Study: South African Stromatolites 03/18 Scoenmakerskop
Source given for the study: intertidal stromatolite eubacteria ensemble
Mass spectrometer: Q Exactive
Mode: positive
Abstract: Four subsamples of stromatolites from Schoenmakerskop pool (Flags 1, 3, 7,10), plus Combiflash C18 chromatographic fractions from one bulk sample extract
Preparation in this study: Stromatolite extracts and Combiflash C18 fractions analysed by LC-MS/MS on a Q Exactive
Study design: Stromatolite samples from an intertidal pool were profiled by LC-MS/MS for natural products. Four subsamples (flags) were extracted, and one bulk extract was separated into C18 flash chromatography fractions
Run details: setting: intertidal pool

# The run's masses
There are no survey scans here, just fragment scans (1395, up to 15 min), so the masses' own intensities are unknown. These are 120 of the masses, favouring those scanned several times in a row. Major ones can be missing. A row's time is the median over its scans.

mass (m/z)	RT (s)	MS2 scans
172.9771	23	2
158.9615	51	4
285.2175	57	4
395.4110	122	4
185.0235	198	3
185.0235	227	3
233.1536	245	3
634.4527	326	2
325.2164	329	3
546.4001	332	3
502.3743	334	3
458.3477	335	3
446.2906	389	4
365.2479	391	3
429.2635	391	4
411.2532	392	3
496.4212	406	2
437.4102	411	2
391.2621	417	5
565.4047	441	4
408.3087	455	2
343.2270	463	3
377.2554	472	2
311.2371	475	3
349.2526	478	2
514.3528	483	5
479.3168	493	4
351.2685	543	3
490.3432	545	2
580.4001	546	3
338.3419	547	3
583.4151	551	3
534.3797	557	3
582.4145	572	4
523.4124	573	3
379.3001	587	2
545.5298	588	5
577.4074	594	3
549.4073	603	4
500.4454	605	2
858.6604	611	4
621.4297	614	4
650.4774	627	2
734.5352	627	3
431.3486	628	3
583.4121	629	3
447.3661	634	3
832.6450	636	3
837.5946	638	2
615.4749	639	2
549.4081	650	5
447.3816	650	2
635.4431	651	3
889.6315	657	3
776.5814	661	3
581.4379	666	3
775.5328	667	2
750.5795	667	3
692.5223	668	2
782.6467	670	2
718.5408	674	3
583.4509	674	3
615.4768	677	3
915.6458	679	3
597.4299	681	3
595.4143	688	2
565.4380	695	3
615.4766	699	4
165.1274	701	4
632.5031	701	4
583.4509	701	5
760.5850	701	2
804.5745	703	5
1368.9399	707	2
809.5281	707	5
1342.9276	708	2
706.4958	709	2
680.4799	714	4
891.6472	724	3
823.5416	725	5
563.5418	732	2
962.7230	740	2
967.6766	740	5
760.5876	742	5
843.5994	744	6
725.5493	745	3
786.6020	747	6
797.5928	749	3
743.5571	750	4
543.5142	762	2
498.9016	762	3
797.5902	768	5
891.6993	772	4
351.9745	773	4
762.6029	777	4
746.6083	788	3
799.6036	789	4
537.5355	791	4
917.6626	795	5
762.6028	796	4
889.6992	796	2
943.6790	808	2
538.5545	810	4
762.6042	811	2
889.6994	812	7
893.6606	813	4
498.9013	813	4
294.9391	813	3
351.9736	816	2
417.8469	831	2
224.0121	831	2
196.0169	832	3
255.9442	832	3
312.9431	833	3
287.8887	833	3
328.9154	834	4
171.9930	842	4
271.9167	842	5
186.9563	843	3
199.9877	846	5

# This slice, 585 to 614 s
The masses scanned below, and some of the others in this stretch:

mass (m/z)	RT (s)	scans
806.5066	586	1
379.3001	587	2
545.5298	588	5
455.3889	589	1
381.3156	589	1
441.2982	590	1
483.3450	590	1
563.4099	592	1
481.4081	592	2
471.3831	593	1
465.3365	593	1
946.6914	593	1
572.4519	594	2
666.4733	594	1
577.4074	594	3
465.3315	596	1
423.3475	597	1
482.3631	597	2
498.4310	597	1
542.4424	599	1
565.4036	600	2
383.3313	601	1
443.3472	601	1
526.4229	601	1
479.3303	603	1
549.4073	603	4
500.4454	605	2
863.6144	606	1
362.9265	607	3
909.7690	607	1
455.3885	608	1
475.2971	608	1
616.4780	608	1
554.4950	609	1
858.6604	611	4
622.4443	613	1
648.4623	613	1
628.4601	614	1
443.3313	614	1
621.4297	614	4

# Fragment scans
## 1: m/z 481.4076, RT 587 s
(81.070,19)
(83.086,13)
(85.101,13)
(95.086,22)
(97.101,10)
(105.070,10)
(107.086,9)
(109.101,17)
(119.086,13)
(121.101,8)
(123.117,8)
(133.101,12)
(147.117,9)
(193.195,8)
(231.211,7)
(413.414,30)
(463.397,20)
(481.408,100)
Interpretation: Losses from the precursor: H2O to 463.397. Ranked ion formulas (unconfirmed): C30H57O2S+ 0.80. If C30H57O2S+: peaks explained: 463.397 C30H55OS+, 413.414 C30H53+, 231.211 C17H27+, 193.195 C14H25+, 147.117 C11H15+, 123.117 C9H15+, 119.086 C9H11+, 109.101 C8H13+, 107.086 C8H11+, 105.070 C8H9+, 97.101 C7H13+, 95.086 C7H11+, 85.101 C6H13+, 83.086 C6H11+, 81.070 C6H9+. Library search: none.

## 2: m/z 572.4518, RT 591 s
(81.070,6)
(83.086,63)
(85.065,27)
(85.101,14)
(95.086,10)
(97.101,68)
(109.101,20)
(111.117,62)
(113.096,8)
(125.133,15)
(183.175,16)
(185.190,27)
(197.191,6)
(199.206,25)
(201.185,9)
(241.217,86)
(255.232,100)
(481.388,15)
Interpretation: Best ion formula, uncertain: C32H62NO7+. Estimated probability 0.51.
Assigned peaks: 481.388 C29H53O5+ loss of C3H9NO2; 255.232 C16H31O2+; 241.217 C15H29O2+; 201.185 C12H25O2+; 199.206 C13H27O+; 197.191 C13H25O+; 185.190 C12H25O+; 183.175 C12H23O+; 125.133 C9H17+; 113.096 C7H13O+; 111.117 C8H15+; 109.101 C8H13+; 97.101 C7H13+; 95.086 C7H11+; 85.101 C6H13+; 85.065 C5H9O+; 83.086 C6H11+; 81.070 C6H9+

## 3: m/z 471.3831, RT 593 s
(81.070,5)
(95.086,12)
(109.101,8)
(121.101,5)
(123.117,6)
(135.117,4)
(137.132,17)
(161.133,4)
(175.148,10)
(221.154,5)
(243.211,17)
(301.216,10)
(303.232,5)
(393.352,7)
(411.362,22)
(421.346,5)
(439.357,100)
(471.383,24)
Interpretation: Ion C31H51O3+, likely [M+H]+ of C31H50O3; structure open. Estimated probability 0.83.
Assigned peaks: 471.383 precursor; 439.357 C30H47O2+ loss of CH4O; 421.346 C30H45O+; 411.362 C29H47O+ loss of C2H4O2; 393.352 C29H45+ loss of C2H6O3; 303.232 C20H31O2+ loss of C11H20O; 301.216 C20H29O2+ loss of C11H22O; 243.211 C18H27+; 221.154 C14H21O2+; 175.148 C13H19+; 161.133 C12H17+; 137.132 C10H17+; 123.117 C9H15+; 109.101 C8H13+; 95.086 C7H11+; 81.070 C6H9+

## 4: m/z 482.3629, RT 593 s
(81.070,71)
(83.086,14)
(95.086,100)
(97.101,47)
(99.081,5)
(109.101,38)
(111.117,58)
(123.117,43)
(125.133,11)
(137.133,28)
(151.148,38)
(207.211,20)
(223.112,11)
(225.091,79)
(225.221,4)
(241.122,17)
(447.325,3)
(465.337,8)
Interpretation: Ion formula C31H48NO3+; adduct and structure open. Estimated probability 0.99.
Assigned peaks: 465.337 C31H45O3+ loss of NH3; 241.122 C16H17O2+; 225.091 C15H13O2+; 223.112 C16H15O+; 207.211 C15H27+; 151.148 C11H19+; 137.133 C10H17+; 125.133 C9H17+; 123.117 C9H15+; 111.117 C8H15+; 109.101 C8H13+; 99.081 C6H11O+; 97.101 C7H13+; 95.086 C7H11+; 83.086 C6H11+; 81.070 C6H9+

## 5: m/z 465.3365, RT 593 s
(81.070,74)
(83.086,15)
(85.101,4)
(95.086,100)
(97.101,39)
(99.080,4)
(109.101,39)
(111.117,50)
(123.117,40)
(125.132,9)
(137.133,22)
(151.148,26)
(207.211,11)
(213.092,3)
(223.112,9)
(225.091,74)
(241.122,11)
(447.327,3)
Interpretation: Ion formula C31H45O3+; adduct and structure open. This ion alone may not settle the call. Estimated probability 0.97.
Assigned peaks: 241.122 C16H17O2+; 225.091 C15H13O2+; 223.112 C16H15O+; 207.211 C15H27+; 151.148 C11H19+; 137.133 C10H17+; 125.132 C9H17+; 123.117 C9H15+; 111.117 C8H15+; 109.101 C8H13+; 99.080 C6H11O+; 97.101 C7H13+; 95.086 C7H11+; 83.086 C6H11+; 81.070 C6H9+

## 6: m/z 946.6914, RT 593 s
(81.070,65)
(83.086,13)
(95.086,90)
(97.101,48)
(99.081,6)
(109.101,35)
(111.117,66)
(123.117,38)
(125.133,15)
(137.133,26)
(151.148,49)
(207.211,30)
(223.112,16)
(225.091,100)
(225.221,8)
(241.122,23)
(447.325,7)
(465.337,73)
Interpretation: Small ions: 151.148 C11H19+, 137.133 C10H17+, 125.133 C9H17+, 123.117 C9H15+, 111.117 C8H15+, 109.101 C8H13+, 99.081 C6H11O+, 97.101 C7H13+, 95.086 C7H11+, 83.086 C6H11+, 81.070 C6H9+. No formula scored well. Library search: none.

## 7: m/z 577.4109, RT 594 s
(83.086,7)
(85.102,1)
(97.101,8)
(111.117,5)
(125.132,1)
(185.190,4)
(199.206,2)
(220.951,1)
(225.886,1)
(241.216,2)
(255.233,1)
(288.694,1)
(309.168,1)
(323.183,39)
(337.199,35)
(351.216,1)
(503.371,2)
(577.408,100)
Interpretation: Small ions: 111.117 C8H15+, 97.101 C7H13+, 83.086 C6H11+. No formula scored well. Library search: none.

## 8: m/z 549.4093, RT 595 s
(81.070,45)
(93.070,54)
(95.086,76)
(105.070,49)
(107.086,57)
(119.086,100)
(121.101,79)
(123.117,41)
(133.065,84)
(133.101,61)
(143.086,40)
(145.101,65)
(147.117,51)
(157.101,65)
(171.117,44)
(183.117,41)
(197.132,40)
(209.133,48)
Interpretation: Ion C40H53O+, likely [M+H]+ of C40H52O; structure open. Estimated probability 0.75.
Assigned peaks: 209.133 C16H17+; 197.132 C15H17+; 183.117 C14H15+; 171.117 C13H15+; 157.101 C12H13+; 147.117 C11H15+; 145.101 C11H13+; 143.086 C11H11+; 133.065 C9H9O+; 123.117 C9H15+; 119.086 C9H11+; 107.086 C8H11+; 105.070 C8H9+; 95.086 C7H11+; 93.070 C7H9+; 81.070 C6H9+

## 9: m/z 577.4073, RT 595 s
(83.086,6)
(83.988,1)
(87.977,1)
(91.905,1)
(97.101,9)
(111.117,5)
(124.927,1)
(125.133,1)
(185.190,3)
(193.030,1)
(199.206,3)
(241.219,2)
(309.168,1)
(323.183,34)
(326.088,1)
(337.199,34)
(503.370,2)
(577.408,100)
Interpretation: Ranked ion formulas (unconfirmed): C32H58NaO7+ 0.55; C38H57O2S+ 0.35. If right, neutral C32H58O7, [M+Na]+. If C32H58NaO7+: fragment formulas: 503.370 C29H52NaO5+, 337.199 C17H30NaO5+, 323.183 C16H28NaO5+, 199.206 C13H27O+, 185.190 C12H25O+, 111.117 C8H15+, 97.101 C7H13+, 83.086 C6H11+. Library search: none.

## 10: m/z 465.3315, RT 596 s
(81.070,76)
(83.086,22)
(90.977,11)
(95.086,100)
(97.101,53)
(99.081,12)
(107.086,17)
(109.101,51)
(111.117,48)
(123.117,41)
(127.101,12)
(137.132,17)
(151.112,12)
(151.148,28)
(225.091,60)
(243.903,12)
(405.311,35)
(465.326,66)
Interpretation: Losses from the precursor: C2H4O2 to 405.311. Small ions: 151.148 C11H19+, 151.112 C10H15O+, 137.132 C10H17+, 123.117 C9H15+, 111.117 C8H15+, 109.101 C8H13+, 107.086 C8H11+, 99.081 C6H11O+, 97.101 C7H13+, 95.086 C7H11+, 83.086 C6H11+, 81.070 C6H9+. Ranked ion formulas (unconfirmed): C26H45N2O5+ 0.46. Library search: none.

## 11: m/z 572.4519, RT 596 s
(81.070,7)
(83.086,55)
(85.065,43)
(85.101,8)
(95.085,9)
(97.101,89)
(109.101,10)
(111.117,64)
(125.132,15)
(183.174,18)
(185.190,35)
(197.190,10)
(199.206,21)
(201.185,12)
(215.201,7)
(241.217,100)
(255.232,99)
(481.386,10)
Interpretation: Best ion formula, uncertain: C32H62NO7+. Estimated probability 0.51.
Assigned peaks: 255.232 C16H31O2+; 241.217 C15H29O2+; 215.201 C13H27O2+; 201.185 C12H25O2+; 199.206 C13H27O+; 197.190 C13H25O+; 185.190 C12H25O+; 183.174 C12H23O+; 125.132 C9H17+; 111.117 C8H15+; 109.101 C8H13+; 97.101 C7H13+; 95.085 C7H11+; 85.101 C6H13+; 85.065 C5H9O+; 83.086 C6H11+; 81.070 C6H9+

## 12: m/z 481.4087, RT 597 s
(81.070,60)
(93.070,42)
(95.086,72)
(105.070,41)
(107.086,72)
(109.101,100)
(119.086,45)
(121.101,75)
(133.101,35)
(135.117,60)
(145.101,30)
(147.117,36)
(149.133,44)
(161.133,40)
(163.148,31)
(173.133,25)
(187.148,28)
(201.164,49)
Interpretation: Small ions: 173.133 C13H17+, 163.148 C12H19+, 161.133 C12H17+, 149.133 C11H17+, 147.117 C11H15+, 145.101 C11H13+, 135.117 C10H15+, 119.086 C9H11+, 109.101 C8H13+, 107.086 C8H11+, 105.070 C8H9+, 95.086 C7H11+, 93.070 C7H9+, 81.070 C6H9+. Ranked ion formulas (unconfirmed): C30H57O2S+ 0.14. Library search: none.

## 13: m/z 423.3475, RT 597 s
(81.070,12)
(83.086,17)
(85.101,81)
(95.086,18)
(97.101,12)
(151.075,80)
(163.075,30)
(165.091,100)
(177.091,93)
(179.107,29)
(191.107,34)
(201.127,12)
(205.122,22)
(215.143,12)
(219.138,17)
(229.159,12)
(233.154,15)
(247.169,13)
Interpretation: Best ion formula, uncertain: C26H47O4+. Estimated probability 0.78.
Assigned peaks: 229.159 C16H21O+; 219.138 C14H19O2+; 215.143 C15H19O+; 205.122 C13H17O2+; 201.127 C14H17O+; 191.107 C12H15O2+; 179.107 C11H15O2+; 177.091 C11H13O2+; 165.091 C10H13O2+; 163.075 C10H11O2+; 151.075 C9H11O2+; 97.101 C7H13+; 95.086 C7H11+; 85.101 C6H13+; 83.086 C6H11+; 81.070 C6H9+

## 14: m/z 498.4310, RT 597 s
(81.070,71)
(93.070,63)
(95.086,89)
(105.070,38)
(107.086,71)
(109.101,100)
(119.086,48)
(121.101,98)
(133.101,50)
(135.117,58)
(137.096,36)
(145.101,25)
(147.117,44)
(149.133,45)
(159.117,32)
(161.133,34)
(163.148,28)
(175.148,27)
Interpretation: Ion formula C33H56NO2+; adduct and structure open. Estimated probability 0.99.
Assigned peaks: 175.148 C13H19+; 163.148 C12H19+; 161.133 C12H17+; 159.117 C12H15+; 149.133 C11H17+; 147.117 C11H15+; 145.101 C11H13+; 137.096 C9H13O+; 135.117 C10H15+; 119.086 C9H11+; 109.101 C8H13+; 107.086 C8H11+; 105.070 C8H9+; 95.086 C7H11+; 93.070 C7H9+; 81.070 C6H9+

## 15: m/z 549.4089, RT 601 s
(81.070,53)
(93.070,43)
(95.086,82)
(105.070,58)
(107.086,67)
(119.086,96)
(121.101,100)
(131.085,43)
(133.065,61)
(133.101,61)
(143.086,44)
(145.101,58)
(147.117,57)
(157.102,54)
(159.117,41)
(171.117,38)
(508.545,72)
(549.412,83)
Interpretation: Ion C40H53O+, likely [M+H]+ of C40H52O; structure open. Estimated probability 0.74.
Assigned peaks: 549.412 precursor; 171.117 C13H15+; 159.117 C12H15+; 157.102 C12H13+; 147.117 C11H15+; 145.101 C11H13+; 143.086 C11H11+; 133.065 C9H9O+; 131.085 C10H11+; 119.086 C9H11+; 107.086 C8H11+; 105.070 C8H9+; 95.086 C7H11+; 93.070 C7H9+; 81.070 C6H9+

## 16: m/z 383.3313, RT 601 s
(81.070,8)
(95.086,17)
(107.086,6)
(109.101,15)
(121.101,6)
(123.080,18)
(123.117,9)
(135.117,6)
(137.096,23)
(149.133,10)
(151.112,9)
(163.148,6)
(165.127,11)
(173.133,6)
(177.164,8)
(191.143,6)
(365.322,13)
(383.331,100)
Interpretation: Ion formula C27H43O+; adduct and structure open. Estimated probability 0.99.
Assigned peaks: 383.331 precursor; 365.322 C27H41+ loss of H2O; 191.143 C13H19O+ loss of C14H24; 177.164 C13H21+; 173.133 C13H17+; 165.127 C11H17O+; 163.148 C12H19+; 151.112 C10H15O+; 149.133 C11H17+; 137.096 C9H13O+; 135.117 C10H15+; 123.117 C9H15+; 123.080 C8H11O+; 109.101 C8H13+; 107.086 C8H11+; 95.086 C7H11+; 81.070 C6H9+

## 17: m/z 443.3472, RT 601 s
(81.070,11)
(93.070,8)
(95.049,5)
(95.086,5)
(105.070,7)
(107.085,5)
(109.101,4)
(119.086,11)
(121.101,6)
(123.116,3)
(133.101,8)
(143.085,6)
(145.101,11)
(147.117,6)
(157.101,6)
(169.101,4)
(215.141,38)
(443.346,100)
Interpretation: Small ions: 169.101 C13H13+, 157.101 C12H13+, 147.117 C11H15+, 145.101 C11H13+, 143.085 C11H11+, 119.086 C9H11+, 109.101 C8H13+, 107.085 C8H11+, 105.070 C8H9+, 95.086 C7H11+, 95.049 C6H7O+, 93.070 C7H9+, 81.070 C6H9+. No formula scored well. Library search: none.

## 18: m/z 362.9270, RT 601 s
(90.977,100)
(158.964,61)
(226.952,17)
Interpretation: Reads as salt cluster ion. Estimated probability 0.94.

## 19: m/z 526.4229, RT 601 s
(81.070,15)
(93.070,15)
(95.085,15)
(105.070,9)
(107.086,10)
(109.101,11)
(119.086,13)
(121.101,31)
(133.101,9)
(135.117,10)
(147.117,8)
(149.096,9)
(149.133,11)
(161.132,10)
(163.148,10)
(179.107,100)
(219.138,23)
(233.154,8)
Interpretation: Small ions: 163.148 C12H19+, 161.132 C12H17+, 149.133 C11H17+, 149.096 C10H13O+, 147.117 C11H15+, 135.117 C10H15+, 119.086 C9H11+, 109.101 C8H13+, 107.086 C8H11+, 105.070 C8H9+, 95.085 C7H11+, 93.070 C7H9+, 81.070 C6H9+. Ranked ion formulas (unconfirmed): C29H56N3O5+ 0.12. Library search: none.

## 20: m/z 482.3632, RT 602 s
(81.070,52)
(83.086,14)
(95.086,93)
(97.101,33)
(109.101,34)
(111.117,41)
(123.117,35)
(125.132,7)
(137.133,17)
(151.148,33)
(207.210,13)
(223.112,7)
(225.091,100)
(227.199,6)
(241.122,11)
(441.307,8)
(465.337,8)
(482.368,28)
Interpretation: Ion formula C31H48NO3+; adduct and structure open. Estimated probability 0.99.
Assigned peaks: 482.368 precursor; 465.337 C31H45O3+ loss of NH3; 241.122 C16H17O2+; 225.091 C15H13O2+; 223.112 C16H15O+; 207.210 C15H27+; 151.148 C11H19+; 137.133 C10H17+; 125.132 C9H17+; 123.117 C9H15+; 111.117 C8H15+; 109.101 C8H13+; 97.101 C7H13+; 95.086 C7H11+; 83.086 C6H11+; 81.070 C6H9+

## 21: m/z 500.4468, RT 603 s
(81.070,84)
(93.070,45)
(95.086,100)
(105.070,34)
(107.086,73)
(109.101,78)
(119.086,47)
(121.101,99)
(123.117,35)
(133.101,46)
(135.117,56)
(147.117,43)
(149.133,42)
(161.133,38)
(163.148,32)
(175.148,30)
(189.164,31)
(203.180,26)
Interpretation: Ion C33H58NO2+, likely [M+NH4]+ of C33H54O2; structure open. Estimated probability 0.94. Likely class: Prenol lipids.
Assigned peaks: 203.180 C15H23+; 189.164 C14H21+; 175.148 C13H19+; 163.148 C12H19+; 161.133 C12H17+; 149.133 C11H17+; 147.117 C11H15+; 135.117 C10H15+; 123.117 C9H15+; 119.086 C9H11+; 109.101 C8H13+; 107.086 C8H11+; 105.070 C8H9+; 95.086 C7H11+; 93.070 C7H9+; 81.070 C6H9+

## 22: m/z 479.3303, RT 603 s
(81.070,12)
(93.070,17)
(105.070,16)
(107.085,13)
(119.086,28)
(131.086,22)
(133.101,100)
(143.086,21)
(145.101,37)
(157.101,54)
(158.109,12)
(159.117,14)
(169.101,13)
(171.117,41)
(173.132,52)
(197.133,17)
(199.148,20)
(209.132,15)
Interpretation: Ranked ion formulas (unconfirmed): C27H47N2O3S+ 0.59; C35H43O+ 0.38. If right, neutral C27H46N2O3S, [M+H]+. If C27H47N2O3S+: peaks explained: 199.148 C15H19+, 197.133 C15H17+, 173.132 C13H17+, 171.117 C13H15+, 169.101 C13H13+, 159.117 C12H15+, 157.101 C12H13+, 145.101 C11H13+, 143.086 C11H11+, 131.086 C10H11+, 119.086 C9H11+, 107.085 C8H11+, 105.070 C8H9+, 93.070 C7H9+, 81.070 C6H9+. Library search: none.

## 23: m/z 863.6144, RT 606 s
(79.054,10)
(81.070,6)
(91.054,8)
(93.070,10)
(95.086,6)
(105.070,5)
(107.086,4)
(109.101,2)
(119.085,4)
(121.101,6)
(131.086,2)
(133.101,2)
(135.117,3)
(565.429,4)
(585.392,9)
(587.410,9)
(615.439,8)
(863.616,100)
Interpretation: Best ion formula, uncertain: C55H84NaO6+.
Assigned peaks: 863.616 precursor; 135.117 C10H15+; 131.086 C10H11+; 119.085 C9H11+; 109.101 C8H13+; 107.086 C8H11+; 105.070 C8H9+; 95.086 C7H11+; 93.070 C7H9+; 91.054 C7H7+; 81.070 C6H9+; 79.054 C6H7+

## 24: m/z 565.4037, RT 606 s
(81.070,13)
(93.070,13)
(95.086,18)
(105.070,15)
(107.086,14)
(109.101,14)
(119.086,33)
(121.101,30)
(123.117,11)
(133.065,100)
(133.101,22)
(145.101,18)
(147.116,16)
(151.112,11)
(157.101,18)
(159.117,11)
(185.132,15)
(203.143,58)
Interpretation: [M+H]+ of C40H52O2. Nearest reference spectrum Canthaxanthin (Euglenanone), CC(C=CC=C(C)C=CC1=C(C)C(=O)CCC1(C)C)=CC=CC=C(C)C=CC=C(C)C=CC1=C(C)C(=O)CCC1(C)C; the fit is partial, so an isomer is as likely.
Assigned peaks: 203.143 C14H19O+; 185.132 C14H17+; 159.117 C12H15+; 157.101 C12H13+; 147.116 C11H15+; 145.101 C11H13+; 133.065 C9H9O+; 119.086 C9H11+; 109.101 C8H13+; 107.086 C8H11+; 105.070 C8H9+; 95.086 C7H11+; 93.070 C7H9+; 81.070 C6H9+

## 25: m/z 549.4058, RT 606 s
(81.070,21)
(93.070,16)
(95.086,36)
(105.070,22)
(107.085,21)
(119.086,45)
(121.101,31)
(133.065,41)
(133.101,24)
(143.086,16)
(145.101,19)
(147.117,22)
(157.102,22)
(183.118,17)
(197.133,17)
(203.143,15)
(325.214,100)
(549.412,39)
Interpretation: Small ions: 157.102 C12H13+, 147.117 C11H15+, 145.101 C11H13+, 143.086 C11H11+, 119.086 C9H11+, 107.085 C8H11+, 105.070 C8H9+, 95.086 C7H11+, 93.070 C7H9+, 81.070 C6H9+. No formula scored well. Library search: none.

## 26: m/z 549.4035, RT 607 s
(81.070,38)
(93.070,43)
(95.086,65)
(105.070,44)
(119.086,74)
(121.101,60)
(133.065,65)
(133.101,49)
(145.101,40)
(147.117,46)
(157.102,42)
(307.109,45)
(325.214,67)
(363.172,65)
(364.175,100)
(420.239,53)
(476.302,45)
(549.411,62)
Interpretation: Small ions: 157.102 C12H13+, 147.117 C11H15+, 145.101 C11H13+, 119.086 C9H11+, 105.070 C8H9+, 95.086 C7H11+, 93.070 C7H9+, 81.070 C6H9+. No formula scored well. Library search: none.

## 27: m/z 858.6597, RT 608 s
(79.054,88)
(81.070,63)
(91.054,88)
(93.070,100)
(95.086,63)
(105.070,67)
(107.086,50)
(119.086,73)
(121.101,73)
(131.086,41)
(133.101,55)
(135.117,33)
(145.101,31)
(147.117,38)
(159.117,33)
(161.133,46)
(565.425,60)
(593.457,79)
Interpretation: [M+NH4]+ of TG 52:11, C55H84O6 (rule-based lipid annotation).
Assigned peaks: 593.457 C39H61O4+; 565.425 C37H57O4+; 161.133 C12H17+; 159.117 C12H15+; 147.117 C11H15+; 145.101 C11H13+; 135.117 C10H15+; 131.086 C10H11+; 119.086 C9H11+; 107.086 C8H11+; 105.070 C8H9+; 95.086 C7H11+; 93.070 C7H9+; 91.054 C7H7+; 81.070 C6H9+; 79.054 C6H7+

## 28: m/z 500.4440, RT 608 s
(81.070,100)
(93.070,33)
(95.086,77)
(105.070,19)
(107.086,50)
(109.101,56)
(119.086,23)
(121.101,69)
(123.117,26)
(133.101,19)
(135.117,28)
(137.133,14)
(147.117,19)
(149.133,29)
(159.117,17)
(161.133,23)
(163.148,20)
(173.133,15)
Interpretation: Ion C33H58NO2+, likely [M+NH4]+ of C33H54O2; structure open. Estimated probability 0.94.
Assigned peaks: 173.133 C13H17+; 163.148 C12H19+; 161.133 C12H17+; 159.117 C12H15+; 149.133 C11H17+; 147.117 C11H15+; 137.133 C10H17+; 135.117 C10H15+; 123.117 C9H15+; 119.086 C9H11+; 109.101 C8H13+; 107.086 C8H11+; 105.070 C8H9+; 95.086 C7H11+; 93.070 C7H9+; 81.070 C6H9+

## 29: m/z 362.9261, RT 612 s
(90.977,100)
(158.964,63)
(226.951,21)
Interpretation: Reads as salt cluster ion. Estimated probability 0.80.

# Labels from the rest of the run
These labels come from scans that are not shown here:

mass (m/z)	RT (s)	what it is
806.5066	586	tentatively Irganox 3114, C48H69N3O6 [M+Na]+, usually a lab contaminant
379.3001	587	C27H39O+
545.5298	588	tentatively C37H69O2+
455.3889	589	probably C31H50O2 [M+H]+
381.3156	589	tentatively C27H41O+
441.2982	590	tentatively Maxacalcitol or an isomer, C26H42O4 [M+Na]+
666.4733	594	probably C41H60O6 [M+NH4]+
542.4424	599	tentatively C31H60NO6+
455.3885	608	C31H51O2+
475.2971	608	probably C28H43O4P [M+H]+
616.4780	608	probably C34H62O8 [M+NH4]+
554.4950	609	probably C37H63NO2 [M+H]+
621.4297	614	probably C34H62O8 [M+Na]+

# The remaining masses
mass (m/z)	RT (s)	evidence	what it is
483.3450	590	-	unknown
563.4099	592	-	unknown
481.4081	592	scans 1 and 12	unknown
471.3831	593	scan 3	probably C31H50O3 [M+H]+
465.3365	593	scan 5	probably C31H45O3+
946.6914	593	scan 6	unknown
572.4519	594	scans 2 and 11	tentatively C32H62NO7+
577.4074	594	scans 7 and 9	unknown
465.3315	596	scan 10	unknown
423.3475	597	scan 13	tentatively C26H47O4+
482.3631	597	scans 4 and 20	C31H48NO3+
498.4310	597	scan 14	C33H56NO2+
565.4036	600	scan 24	tentatively Canthaxanthin (Euglenanone) or an isomer, C40H52O2 [M+H]+
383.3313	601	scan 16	C27H43O+
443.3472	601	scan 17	unknown
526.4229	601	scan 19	unknown
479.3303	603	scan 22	unknown
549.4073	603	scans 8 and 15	probably C40H52O [M+H]+
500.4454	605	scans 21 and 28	probably C33H54O2 [M+NH4]+
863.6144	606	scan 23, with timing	probably [M+Na]+ of the molecule that gives 858.6604 (TG 52:11)
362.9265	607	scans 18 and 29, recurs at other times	probably a salt cluster ion (perhaps background, or a peak's tail)
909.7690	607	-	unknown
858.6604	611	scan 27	TG 52:11, C55H84O6 [M+NH4]+
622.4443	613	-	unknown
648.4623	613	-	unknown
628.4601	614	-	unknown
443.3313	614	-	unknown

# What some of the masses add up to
- At 611 s, 2 masses probably come from one molecule, TG 52:11 (C55H84O6): 858.6604 [M+NH4]+ and 863.6144 [M+Na]+.